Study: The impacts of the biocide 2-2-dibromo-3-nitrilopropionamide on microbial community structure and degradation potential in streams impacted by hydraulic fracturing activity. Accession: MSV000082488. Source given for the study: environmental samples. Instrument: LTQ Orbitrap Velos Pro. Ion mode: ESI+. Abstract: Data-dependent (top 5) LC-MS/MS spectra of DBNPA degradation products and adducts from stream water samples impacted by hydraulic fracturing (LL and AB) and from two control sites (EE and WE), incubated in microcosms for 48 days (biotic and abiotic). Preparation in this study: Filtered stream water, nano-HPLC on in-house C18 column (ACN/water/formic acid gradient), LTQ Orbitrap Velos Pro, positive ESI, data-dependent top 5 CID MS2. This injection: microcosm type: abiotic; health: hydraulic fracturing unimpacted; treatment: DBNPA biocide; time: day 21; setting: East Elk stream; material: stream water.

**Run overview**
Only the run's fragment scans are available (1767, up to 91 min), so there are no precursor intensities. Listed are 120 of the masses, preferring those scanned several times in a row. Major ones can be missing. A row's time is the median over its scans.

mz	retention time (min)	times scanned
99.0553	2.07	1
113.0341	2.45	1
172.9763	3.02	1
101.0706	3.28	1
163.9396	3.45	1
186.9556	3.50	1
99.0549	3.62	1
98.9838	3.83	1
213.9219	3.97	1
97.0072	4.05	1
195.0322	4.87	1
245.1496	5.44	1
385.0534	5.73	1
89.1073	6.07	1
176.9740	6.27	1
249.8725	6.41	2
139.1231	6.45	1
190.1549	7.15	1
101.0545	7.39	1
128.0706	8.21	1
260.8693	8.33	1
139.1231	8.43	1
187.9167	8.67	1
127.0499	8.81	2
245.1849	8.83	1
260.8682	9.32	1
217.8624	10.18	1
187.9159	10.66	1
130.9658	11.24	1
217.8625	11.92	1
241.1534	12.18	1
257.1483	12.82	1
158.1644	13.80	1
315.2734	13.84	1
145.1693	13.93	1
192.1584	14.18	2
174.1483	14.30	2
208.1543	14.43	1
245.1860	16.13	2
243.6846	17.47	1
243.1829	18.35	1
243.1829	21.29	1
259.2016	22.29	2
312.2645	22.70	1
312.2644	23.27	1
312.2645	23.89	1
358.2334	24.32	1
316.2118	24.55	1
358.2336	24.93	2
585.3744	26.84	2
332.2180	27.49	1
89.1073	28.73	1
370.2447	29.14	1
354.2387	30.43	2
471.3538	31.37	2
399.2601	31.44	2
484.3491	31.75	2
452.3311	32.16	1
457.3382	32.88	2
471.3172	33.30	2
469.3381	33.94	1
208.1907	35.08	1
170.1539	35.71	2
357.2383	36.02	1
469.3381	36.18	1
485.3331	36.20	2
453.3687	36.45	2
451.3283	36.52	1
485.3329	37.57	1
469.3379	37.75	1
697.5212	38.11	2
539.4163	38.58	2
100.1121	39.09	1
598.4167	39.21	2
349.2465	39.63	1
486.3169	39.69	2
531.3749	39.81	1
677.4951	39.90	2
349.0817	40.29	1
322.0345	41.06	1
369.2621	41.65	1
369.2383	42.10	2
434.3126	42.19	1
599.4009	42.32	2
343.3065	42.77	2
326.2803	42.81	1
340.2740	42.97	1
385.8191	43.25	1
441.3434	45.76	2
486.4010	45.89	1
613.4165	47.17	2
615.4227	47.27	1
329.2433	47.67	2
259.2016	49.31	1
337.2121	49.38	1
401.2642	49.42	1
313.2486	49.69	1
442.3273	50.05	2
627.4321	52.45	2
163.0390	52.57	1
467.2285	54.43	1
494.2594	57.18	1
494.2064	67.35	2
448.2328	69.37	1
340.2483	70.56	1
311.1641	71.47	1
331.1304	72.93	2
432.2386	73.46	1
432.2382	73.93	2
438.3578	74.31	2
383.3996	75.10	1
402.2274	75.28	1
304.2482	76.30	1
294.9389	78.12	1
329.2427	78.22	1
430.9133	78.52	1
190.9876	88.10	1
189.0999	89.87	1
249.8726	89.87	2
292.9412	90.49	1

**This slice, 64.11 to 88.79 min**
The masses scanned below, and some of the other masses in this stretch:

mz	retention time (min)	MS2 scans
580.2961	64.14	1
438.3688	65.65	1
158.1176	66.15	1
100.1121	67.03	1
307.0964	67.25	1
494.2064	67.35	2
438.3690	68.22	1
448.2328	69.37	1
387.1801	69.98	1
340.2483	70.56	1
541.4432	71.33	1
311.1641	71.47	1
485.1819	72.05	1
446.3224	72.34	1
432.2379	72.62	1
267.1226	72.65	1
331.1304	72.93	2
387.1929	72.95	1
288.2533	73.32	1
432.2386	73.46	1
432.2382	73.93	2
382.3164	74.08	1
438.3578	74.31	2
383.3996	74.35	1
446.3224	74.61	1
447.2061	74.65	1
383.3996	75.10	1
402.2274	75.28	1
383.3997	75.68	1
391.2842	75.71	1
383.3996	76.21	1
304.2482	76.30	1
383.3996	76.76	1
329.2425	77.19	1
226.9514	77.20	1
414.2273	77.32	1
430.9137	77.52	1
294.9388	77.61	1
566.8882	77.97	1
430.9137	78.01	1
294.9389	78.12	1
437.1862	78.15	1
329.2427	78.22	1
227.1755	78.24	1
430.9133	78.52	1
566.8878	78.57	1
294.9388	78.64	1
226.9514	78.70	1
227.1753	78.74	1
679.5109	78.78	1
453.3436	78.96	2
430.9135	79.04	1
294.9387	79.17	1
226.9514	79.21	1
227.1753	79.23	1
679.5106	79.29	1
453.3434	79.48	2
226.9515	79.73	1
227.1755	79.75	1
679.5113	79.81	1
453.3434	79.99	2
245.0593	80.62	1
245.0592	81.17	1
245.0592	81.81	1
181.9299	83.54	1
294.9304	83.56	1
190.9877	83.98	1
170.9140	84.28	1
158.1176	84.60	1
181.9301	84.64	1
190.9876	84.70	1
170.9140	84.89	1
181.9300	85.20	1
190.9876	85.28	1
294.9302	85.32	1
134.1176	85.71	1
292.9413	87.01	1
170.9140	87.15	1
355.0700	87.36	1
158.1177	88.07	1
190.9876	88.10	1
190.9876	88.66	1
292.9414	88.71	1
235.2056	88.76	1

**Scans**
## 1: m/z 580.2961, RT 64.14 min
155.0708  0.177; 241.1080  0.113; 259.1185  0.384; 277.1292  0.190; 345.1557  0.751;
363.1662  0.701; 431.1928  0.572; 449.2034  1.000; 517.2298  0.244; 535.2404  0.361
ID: Ion C26H46NO13+, likely [M+NH4]+ of C26H42O13; structure open. (p = 0.88).
Fragment ions:
  535.2404 C24H39O13+ (loss of C2H7N)
  517.2298 C24H37O12+
  449.2034 C20H33O11+
  431.1928 C20H31O10+
  363.1662 C16H27O9+
  345.1557 C16H25O8+
  277.1292 C12H21O7+
  259.1185 C12H19O6+
  241.1080 C12H17O5+
  155.0708 C8H11O3+
Chance of each structure for C26H42O13 [M+NH4]+:
  0.18 CCOC(=O)CC(C)OC(=O)CC(C)OC(=O)CC(C)OC(=O)CC(C)OC(=O)CC(C)OC(=O)CC(C)O (in silico)
  0.82 other

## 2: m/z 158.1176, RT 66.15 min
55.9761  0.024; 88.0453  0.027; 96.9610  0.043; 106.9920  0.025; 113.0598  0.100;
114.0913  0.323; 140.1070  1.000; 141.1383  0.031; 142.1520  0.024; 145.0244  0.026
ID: Ion C8H16NO2+, likely [M+H]+ of C8H15NO2; structure open. (p = 0.89).
Fragment ions:
  140.1070 C8H14NO+ (loss of H2O)
  114.0913 C6H12NO+ (loss of C2H4O)
  113.0598 C6H9O2+ (loss of C2H7N)

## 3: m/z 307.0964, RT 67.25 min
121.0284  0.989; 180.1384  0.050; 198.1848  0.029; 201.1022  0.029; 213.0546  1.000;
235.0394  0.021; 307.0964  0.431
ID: Ion C19H15O4+, likely [M+H]+ of C19H14O4; structure open. (p = 0.97).
Fragment ions:
  307.0964 C19H15O4+ precursor
  213.0546 C13H9O3+ (loss of C6H6O)
  121.0284 C7H5O2+

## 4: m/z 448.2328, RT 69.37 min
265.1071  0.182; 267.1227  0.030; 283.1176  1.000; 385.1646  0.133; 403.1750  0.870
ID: Neutral losses: C2H7N to 403.1750. Tentative formulas, best first: C24H34NO7+, score 0.64. Assuming C24H34NO7+: assigned ions: 403.1750 C22H27O7+, 385.1646 C22H25O6+, 283.1176 C14H19O6+, 265.1071 C14H17O5+. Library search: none.

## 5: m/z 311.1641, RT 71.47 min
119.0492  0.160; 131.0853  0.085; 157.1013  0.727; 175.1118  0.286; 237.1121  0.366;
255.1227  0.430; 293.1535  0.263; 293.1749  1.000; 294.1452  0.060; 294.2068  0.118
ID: Neutral losses: H2O to 293.1535. No formula scored well. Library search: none.

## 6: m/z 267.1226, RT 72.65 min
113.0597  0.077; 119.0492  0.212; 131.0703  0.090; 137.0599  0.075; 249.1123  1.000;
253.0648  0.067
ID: Ion formula C14H19O5+; adduct and structure open. (p = 0.98).
Fragment ions:
  249.1123 C14H17O4+ (loss of H2O)
  137.0599 C8H9O2+
  131.0703 C6H11O3+
  119.0492 C8H7O+
  113.0597 C6H9O2+

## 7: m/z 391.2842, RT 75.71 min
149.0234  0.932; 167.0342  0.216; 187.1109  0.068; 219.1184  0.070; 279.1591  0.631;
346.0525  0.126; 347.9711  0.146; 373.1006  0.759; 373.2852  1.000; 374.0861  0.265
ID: Ion formula C24H39O4+; adduct and structure open. Some main peaks are unassigned, so the spectrum may be mixed.

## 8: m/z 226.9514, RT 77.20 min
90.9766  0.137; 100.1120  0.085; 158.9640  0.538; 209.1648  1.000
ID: Likely salt cluster ion. A better scan would help confirm this. (p = 0.78)

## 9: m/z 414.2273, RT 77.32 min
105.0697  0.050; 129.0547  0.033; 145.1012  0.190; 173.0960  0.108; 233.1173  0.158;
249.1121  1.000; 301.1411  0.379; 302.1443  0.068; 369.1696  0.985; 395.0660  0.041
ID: Neutral losses: C2H7N to 369.1696. No formula scored well. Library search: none.

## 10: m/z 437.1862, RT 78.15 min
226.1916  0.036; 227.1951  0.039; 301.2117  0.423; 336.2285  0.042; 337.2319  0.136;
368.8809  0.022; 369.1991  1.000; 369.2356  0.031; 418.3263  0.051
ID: Tentative formulas, best first: C18H34N2O6PS+, score 0.14. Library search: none.

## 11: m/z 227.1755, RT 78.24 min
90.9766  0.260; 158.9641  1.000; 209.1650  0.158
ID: Tentative composition C12H23N2O2+. This spectrum alone may not be enough to confirm it. Some main peaks are unassigned, so the spectrum may be mixed.

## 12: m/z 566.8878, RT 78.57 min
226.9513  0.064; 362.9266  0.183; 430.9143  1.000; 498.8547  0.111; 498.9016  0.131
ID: Likely salt cluster ion. (p = 0.80)

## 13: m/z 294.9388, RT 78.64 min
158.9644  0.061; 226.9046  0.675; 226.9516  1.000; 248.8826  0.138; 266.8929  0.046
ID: Likely salt cluster ion. (p = 0.80)

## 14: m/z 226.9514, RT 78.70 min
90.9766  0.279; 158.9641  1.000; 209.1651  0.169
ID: Likely salt cluster ion. (p = 0.80)

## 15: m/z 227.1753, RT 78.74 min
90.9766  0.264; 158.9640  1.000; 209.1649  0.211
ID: Tentative composition C12H23N2O2+. This spectrum alone may not be enough to confirm it. Some main peaks are unassigned, so the spectrum may be mixed.

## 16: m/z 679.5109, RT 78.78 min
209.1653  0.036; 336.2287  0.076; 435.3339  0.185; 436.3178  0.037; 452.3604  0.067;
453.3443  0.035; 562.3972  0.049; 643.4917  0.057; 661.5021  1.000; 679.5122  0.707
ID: [M+H]+ of C36H66N6O6; best candidate, uncertain: O=C1CCCCC(=O)NCCCCCCNC(=O)CCCCC(=O)NCCCCCCNC(=O)CCCCC(=O)NCCCCCCN1. (p = 0.64).
Fragment ions:
  679.5122 C36H67N6O6+ precursor
  661.5021 C36H65N6O5+ (loss of H2O)
  643.4917 C36H63N6O4+ (loss of 2 H2O)
  562.3972 C30H52N5O5+
  452.3604 C24H46N5O3+
  435.3339 C24H43N4O3+
  336.2287 C18H30N3O3+
Chance of each structure for C36H66N6O6 [M+H]+:
  0.64 O=C1CCCCC(=O)NCCCCCCNC(=O)CCCCC(=O)NCCCCCCNC(=O)CCCCC(=O)NCCCCCCN1
  0.36 other

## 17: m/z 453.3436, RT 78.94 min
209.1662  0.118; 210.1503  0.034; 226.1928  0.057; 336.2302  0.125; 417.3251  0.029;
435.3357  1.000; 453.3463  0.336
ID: [M+H]+ of C24H44N4O4; best candidate, uncertain: O=C1CCCCC(=O)NCCCCCCNC(=O)CCCCC(=O)NCCCCCCN1. (p = 0.64).
Fragment ions:
  453.3463 C24H45N4O4+ precursor
  435.3357 C24H43N4O3+ (loss of H2O)
  209.1662 C12H21N2O+
Chance of each structure for C24H44N4O4 [M+H]+:
  0.64 O=C1CCCCC(=O)NCCCCCCNC(=O)CCCCC(=O)NCCCCCCN1
  0.08 O=C1CCCCCNC(=O)CCCCCNC(=O)CCCCCNC(=O)CCCCCN1
  0.28 other

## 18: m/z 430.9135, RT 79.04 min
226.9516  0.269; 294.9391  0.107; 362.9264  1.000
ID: Likely salt cluster ion. (p = 0.80)

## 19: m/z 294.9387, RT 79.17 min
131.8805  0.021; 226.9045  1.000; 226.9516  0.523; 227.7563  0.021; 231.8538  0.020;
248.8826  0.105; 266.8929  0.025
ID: Likely salt cluster ion. (p = 0.80)

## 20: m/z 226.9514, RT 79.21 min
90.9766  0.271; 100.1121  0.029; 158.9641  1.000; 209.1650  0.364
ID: Likely salt cluster ion. (p = 0.80)

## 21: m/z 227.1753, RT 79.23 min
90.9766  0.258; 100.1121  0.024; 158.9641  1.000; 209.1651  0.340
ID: Tentative composition C12H23N2O2+. This spectrum alone may not be enough to confirm it. Some main peaks are unassigned, so the spectrum may be mixed.

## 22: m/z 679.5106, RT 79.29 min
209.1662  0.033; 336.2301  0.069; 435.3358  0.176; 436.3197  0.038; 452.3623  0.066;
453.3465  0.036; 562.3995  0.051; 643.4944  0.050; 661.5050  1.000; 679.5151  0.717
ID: [M+H]+ of C36H66N6O6; best candidate, uncertain: O=C1CCCCC(=O)NCCCCCCNC(=O)CCCCC(=O)NCCCCCCNC(=O)CCCCC(=O)NCCCCCCN1. (p = 0.64).
Fragment ions:
  679.5151 C36H67N6O6+ precursor
  661.5050 C36H65N6O5+ (loss of H2O)
  643.4944 C36H63N6O4+ (loss of 2 H2O)
  452.3623 C24H46N5O3+
  435.3358 C24H43N4O3+
Chance of each structure for C36H66N6O6 [M+H]+:
  0.64 O=C1CCCCC(=O)NCCCCCCNC(=O)CCCCC(=O)NCCCCCCNC(=O)CCCCC(=O)NCCCCCCN1
  0.36 other

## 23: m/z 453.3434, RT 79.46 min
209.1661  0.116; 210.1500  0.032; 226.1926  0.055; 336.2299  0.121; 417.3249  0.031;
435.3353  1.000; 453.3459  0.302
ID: [M+H]+ of C24H44N4O4; best candidate, uncertain: O=C1CCCCC(=O)NCCCCCCNC(=O)CCCCC(=O)NCCCCCCN1. (p = 0.64).
Fragment ions:
  453.3459 C24H45N4O4+ precursor
  435.3353 C24H43N4O3+ (loss of H2O)
  209.1661 C12H21N2O+
Chance of each structure for C24H44N4O4 [M+H]+:
  0.64 O=C1CCCCC(=O)NCCCCCCNC(=O)CCCCC(=O)NCCCCCCN1
  0.08 O=C1CCCCCNC(=O)CCCCCNC(=O)CCCCCNC(=O)CCCCCN1
  0.28 other

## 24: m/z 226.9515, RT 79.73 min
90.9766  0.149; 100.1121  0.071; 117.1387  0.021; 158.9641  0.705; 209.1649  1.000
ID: Likely salt cluster ion. (p = 0.80)

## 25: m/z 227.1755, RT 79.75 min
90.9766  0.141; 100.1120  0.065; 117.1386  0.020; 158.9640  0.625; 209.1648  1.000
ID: Ion C12H23N2O2+, likely [M+H]+ of C12H22N2O2; structure open. (p = 0.78).
Fragment ions:
  209.1648 C12H21N2O+ (loss of H2O)
  100.1120 C6H14N+

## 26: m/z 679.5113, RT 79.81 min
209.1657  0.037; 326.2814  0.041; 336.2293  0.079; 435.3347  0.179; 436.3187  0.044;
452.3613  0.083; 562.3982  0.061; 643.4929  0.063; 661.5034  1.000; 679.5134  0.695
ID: [M+H]+ of C36H66N6O6; best candidate, uncertain: O=C1CCCCC(=O)NCCCCCCNC(=O)CCCCC(=O)NCCCCCCNC(=O)CCCCC(=O)NCCCCCCN1. (p = 0.64).
Fragment ions:
  679.5134 C36H67N6O6+ precursor
  661.5034 C36H65N6O5+ (loss of H2O)
  643.4929 C36H63N6O4+ (loss of 2 H2O)
  562.3982 C30H52N5O5+
  452.3613 C24H46N5O3+
  436.3187 C24H42N3O4+
  435.3347 C24H43N4O3+
  336.2293 C18H30N3O3+
  326.2814 C18H36N3O2+
Chance of each structure for C36H66N6O6 [M+H]+:
  0.64 O=C1CCCCC(=O)NCCCCCCNC(=O)CCCCC(=O)NCCCCCCNC(=O)CCCCC(=O)NCCCCCCN1
  0.36 other

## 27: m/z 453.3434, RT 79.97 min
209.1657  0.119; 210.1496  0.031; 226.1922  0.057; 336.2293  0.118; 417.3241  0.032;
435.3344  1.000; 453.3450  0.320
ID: [M+H]+ of C24H44N4O4; best candidate, uncertain: O=C1CCCCC(=O)NCCCCCCNC(=O)CCCCC(=O)NCCCCCCN1. (p = 0.64). Likely class: Lactams.
Fragment ions:
  453.3450 C24H45N4O4+ precursor
  435.3344 C24H43N4O3+ (loss of H2O)
  336.2293 C18H30N3O3+
  226.1922 C12H24N3O+
  209.1657 C12H21N2O+
Chance of each structure for C24H44N4O4 [M+H]+:
  0.64 O=C1CCCCC(=O)NCCCCCCNC(=O)CCCCC(=O)NCCCCCCN1
  0.08 O=C1CCCCCNC(=O)CCCCCNC(=O)CCCCCNC(=O)CCCCCN1
  0.28 other

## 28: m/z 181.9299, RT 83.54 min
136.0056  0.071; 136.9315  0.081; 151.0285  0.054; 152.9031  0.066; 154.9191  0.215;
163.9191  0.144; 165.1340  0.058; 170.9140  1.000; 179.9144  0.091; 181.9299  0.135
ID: Likely inorganic or metal-containing ion. (p = 0.80)

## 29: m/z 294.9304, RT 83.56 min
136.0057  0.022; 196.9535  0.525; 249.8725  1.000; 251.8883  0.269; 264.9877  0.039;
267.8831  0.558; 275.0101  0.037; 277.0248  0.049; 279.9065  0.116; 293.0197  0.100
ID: Likely inorganic or metal-containing ion. (p = 0.80)

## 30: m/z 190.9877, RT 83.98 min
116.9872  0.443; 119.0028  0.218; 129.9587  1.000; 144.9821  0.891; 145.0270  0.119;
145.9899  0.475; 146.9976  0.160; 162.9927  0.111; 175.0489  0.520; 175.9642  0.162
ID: Reads as iron adduct ion (FeC4H9NO4+). (p = 0.97)

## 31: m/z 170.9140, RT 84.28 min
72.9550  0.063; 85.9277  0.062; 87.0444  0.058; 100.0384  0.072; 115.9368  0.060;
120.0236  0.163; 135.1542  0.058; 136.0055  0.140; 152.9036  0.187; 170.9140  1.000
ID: Tentative composition C2H3Cl3NaO+.

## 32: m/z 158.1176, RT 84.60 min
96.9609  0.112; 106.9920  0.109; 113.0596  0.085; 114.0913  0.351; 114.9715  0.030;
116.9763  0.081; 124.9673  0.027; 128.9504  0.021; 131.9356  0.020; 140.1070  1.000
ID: Tentative composition C8H16NO2+. This spectrum alone may not be enough to confirm it. (p = 0.73).
Fragment ions:
  140.1070 C8H14NO+ (loss of H2O)
  114.0913 C6H12NO+ (loss of C2H4O)
  113.0596 C6H9O2+ (loss of C2H7N)

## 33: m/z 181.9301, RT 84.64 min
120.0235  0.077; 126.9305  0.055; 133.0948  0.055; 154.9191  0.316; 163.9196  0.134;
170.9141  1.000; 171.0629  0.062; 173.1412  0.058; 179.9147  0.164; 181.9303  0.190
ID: Likely inorganic or metal-containing ion. (p = 0.80)

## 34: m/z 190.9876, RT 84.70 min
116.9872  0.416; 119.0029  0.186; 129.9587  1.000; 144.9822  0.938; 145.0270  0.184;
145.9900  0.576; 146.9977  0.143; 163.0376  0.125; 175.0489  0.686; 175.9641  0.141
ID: Reads as iron adduct ion (FeC4H9NO4+). (p = 0.97)

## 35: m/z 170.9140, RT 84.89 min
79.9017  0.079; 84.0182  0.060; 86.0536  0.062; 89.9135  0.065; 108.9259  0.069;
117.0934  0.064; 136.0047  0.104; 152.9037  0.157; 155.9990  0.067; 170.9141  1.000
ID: Tentative composition C2H3Cl3NaO+.

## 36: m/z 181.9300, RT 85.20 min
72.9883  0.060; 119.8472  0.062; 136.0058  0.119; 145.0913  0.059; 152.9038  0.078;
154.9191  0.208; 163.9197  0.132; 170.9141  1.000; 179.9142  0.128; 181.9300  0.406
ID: Likely inorganic or metal-containing ion. (p = 0.80)

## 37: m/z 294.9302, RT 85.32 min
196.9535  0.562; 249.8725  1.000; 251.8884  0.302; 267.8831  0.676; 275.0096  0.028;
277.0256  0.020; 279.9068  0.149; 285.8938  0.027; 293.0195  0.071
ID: Likely inorganic or metal-containing ion. (p = 0.80)

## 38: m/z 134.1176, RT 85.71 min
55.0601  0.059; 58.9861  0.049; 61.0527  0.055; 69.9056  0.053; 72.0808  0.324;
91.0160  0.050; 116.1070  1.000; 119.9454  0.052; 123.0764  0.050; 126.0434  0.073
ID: Neutral losses: H2O to 116.1070. Tentative formulas, best first: C6H16NO2+, score 0.73. Top candidate: [M+H]+ of C6H15NO2. Assuming C6H16NO2+: assigned ions: 116.1070 C6H14NO+, 72.0808 C4H10N+. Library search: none.

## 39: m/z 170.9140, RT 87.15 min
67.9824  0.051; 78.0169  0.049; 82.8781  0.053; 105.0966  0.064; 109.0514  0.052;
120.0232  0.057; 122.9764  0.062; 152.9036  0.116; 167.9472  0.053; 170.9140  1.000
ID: Tentative composition C2H3Cl3NaO+.

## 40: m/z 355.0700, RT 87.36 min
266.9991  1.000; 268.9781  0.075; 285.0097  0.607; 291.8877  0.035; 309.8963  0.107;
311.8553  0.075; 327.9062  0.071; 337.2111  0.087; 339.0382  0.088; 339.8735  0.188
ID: Likely siloxane background ion. (p = 0.95)

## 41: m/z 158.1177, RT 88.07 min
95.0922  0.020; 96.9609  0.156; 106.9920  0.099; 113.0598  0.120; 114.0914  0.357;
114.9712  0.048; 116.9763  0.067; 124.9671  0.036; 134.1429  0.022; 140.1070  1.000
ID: Tentative composition C8H16NO2+. This spectrum alone may not be enough to confirm it. (p = 0.75).
Fragment ions:
  140.1070 C8H14NO+ (loss of H2O)
  114.0914 C6H12NO+ (loss of C2H4O)
  113.0598 C6H9O2+ (loss of C2H7N)

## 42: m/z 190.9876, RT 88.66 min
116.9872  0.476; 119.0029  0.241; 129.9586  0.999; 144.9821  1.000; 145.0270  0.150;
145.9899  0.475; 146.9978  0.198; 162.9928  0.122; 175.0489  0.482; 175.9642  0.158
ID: Reads as iron adduct ion (FeC4H9NO4+). (p = 0.97)

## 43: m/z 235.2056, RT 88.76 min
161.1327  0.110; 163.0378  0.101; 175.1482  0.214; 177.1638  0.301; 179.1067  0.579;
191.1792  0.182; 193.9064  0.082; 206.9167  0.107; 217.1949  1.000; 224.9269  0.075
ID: Ion formula C16H27O+; adduct and structure open. (p = 0.95).
Fragment ions:
  217.1949 C16H25+ (loss of H2O)
  191.1792 C14H23+ (loss of C2H4O)
  177.1638 C13H21+ (loss of C3H6O)
  175.1482 C13H19+ (loss of C3H8O)
  161.1327 C12H17+ (loss of C4H10O)

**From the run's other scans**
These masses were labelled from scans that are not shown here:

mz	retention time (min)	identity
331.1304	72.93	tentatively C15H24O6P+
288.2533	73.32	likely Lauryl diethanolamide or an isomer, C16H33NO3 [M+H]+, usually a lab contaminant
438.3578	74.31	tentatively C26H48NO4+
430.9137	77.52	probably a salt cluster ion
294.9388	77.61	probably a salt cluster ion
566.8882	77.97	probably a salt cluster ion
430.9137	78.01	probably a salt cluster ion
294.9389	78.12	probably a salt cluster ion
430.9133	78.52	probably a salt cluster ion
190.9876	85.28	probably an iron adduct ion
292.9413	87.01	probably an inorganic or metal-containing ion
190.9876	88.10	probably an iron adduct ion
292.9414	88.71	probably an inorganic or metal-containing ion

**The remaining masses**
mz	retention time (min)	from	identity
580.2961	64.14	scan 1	probably C26H42O13 [M+NH4]+
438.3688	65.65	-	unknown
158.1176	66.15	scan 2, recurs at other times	probably C8H15NO2 [M+H]+ (perhaps background, or a peak's tail)
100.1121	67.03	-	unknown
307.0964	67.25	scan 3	probably C19H14O4 [M+H]+
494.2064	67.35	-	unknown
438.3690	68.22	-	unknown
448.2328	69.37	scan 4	unknown
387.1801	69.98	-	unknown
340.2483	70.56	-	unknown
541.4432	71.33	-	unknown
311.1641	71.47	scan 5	unknown
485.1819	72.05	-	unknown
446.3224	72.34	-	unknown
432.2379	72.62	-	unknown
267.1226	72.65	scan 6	C14H19O5+
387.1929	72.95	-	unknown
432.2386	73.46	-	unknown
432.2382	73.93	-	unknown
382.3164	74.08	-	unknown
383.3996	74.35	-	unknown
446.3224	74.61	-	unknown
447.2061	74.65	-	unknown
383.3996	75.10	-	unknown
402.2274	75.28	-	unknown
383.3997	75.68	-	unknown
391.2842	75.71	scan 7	probably C24H39O4+ (the spectrum may be mixed)
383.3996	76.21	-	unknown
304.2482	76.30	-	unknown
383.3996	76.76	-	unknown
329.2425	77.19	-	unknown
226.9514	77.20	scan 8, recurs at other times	probably a salt cluster ion (perhaps background, or a peak's tail)
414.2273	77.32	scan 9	unknown
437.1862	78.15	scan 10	unknown
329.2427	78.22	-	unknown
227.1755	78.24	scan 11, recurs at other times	tentatively C12H23N2O2+ (the spectrum may be mixed) (perhaps background, or a peak's tail)
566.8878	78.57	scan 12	probably a salt cluster ion
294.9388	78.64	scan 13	probably a salt cluster ion
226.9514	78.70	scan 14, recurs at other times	probably a salt cluster ion (perhaps background, or a peak's tail)
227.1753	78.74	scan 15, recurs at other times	tentatively C12H23N2O2+ (the spectrum may be mixed) (perhaps background, or a peak's tail)
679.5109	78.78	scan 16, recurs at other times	tentatively O=C1CCCCC(=O)NCCCCCCNC(=O)CCCCC(=O)NCCCCCCNC(=O)CCCCC(=O)NCCCCCCN1, C36H66N6O6 [M+H]+, usually a lab contaminant (perhaps background, or a peak's tail)
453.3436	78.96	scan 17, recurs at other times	tentatively O=C1CCCCC(=O)NCCCCCCNC(=O)CCCCC(=O)NCCCCCCN1, C24H44N4O4 [M+H]+, usually a lab contaminant (perhaps background, or a peak's tail)
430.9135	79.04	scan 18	probably a salt cluster ion
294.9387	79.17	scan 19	probably a salt cluster ion
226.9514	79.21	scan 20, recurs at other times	probably a salt cluster ion (perhaps background, or a peak's tail)
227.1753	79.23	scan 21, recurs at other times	tentatively C12H23N2O2+ (the spectrum may be mixed) (perhaps background, or a peak's tail)
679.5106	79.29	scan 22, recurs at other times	tentatively O=C1CCCCC(=O)NCCCCCCNC(=O)CCCCC(=O)NCCCCCCNC(=O)CCCCC(=O)NCCCCCCN1, C36H66N6O6 [M+H]+, usually a lab contaminant (perhaps background, or a peak's tail)
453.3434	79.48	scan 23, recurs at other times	tentatively O=C1CCCCC(=O)NCCCCCCNC(=O)CCCCC(=O)NCCCCCCN1, C24H44N4O4 [M+H]+, usually a lab contaminant (perhaps background, or a peak's tail)
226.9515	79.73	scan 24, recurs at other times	probably a salt cluster ion (perhaps background, or a peak's tail)
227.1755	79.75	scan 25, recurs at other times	probably C12H22N2O2 [M+H]+ (perhaps background, or a peak's tail)
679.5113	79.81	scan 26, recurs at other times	tentatively O=C1CCCCC(=O)NCCCCCCNC(=O)CCCCC(=O)NCCCCCCNC(=O)CCCCC(=O)NCCCCCCN1, C36H66N6O6 [M+H]+, usually a lab contaminant (perhaps background, or a peak's tail)
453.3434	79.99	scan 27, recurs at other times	tentatively O=C1CCCCC(=O)NCCCCCCNC(=O)CCCCC(=O)NCCCCCCN1, C24H44N4O4 [M+H]+, usually a lab contaminant (perhaps background, or a peak's tail)
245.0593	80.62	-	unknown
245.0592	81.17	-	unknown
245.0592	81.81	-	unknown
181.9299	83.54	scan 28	probably an inorganic or metal-containing ion
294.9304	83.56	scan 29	probably an inorganic or metal-containing ion
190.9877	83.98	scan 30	probably an iron adduct ion
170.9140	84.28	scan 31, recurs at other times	tentatively C2H3Cl3NaO+ (perhaps background, or a peak's tail)
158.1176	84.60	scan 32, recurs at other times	tentatively C8H16NO2+ (perhaps background, or a peak's tail)
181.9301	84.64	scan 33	probably an inorganic or metal-containing ion
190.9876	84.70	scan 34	probably an iron adduct ion
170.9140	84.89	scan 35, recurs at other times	tentatively C2H3Cl3NaO+ (perhaps background, or a peak's tail)
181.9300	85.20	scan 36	probably an inorganic or metal-containing ion
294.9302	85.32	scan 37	probably an inorganic or metal-containing ion
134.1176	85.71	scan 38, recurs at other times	unknown (perhaps background, or a peak's tail)
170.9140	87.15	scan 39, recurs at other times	tentatively C2H3Cl3NaO+ (perhaps background, or a peak's tail)
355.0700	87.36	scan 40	probably a siloxane background ion
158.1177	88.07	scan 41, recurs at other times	tentatively C8H16NO2+ (perhaps background, or a peak's tail)
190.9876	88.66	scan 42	probably an iron adduct ion
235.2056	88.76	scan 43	C16H27O+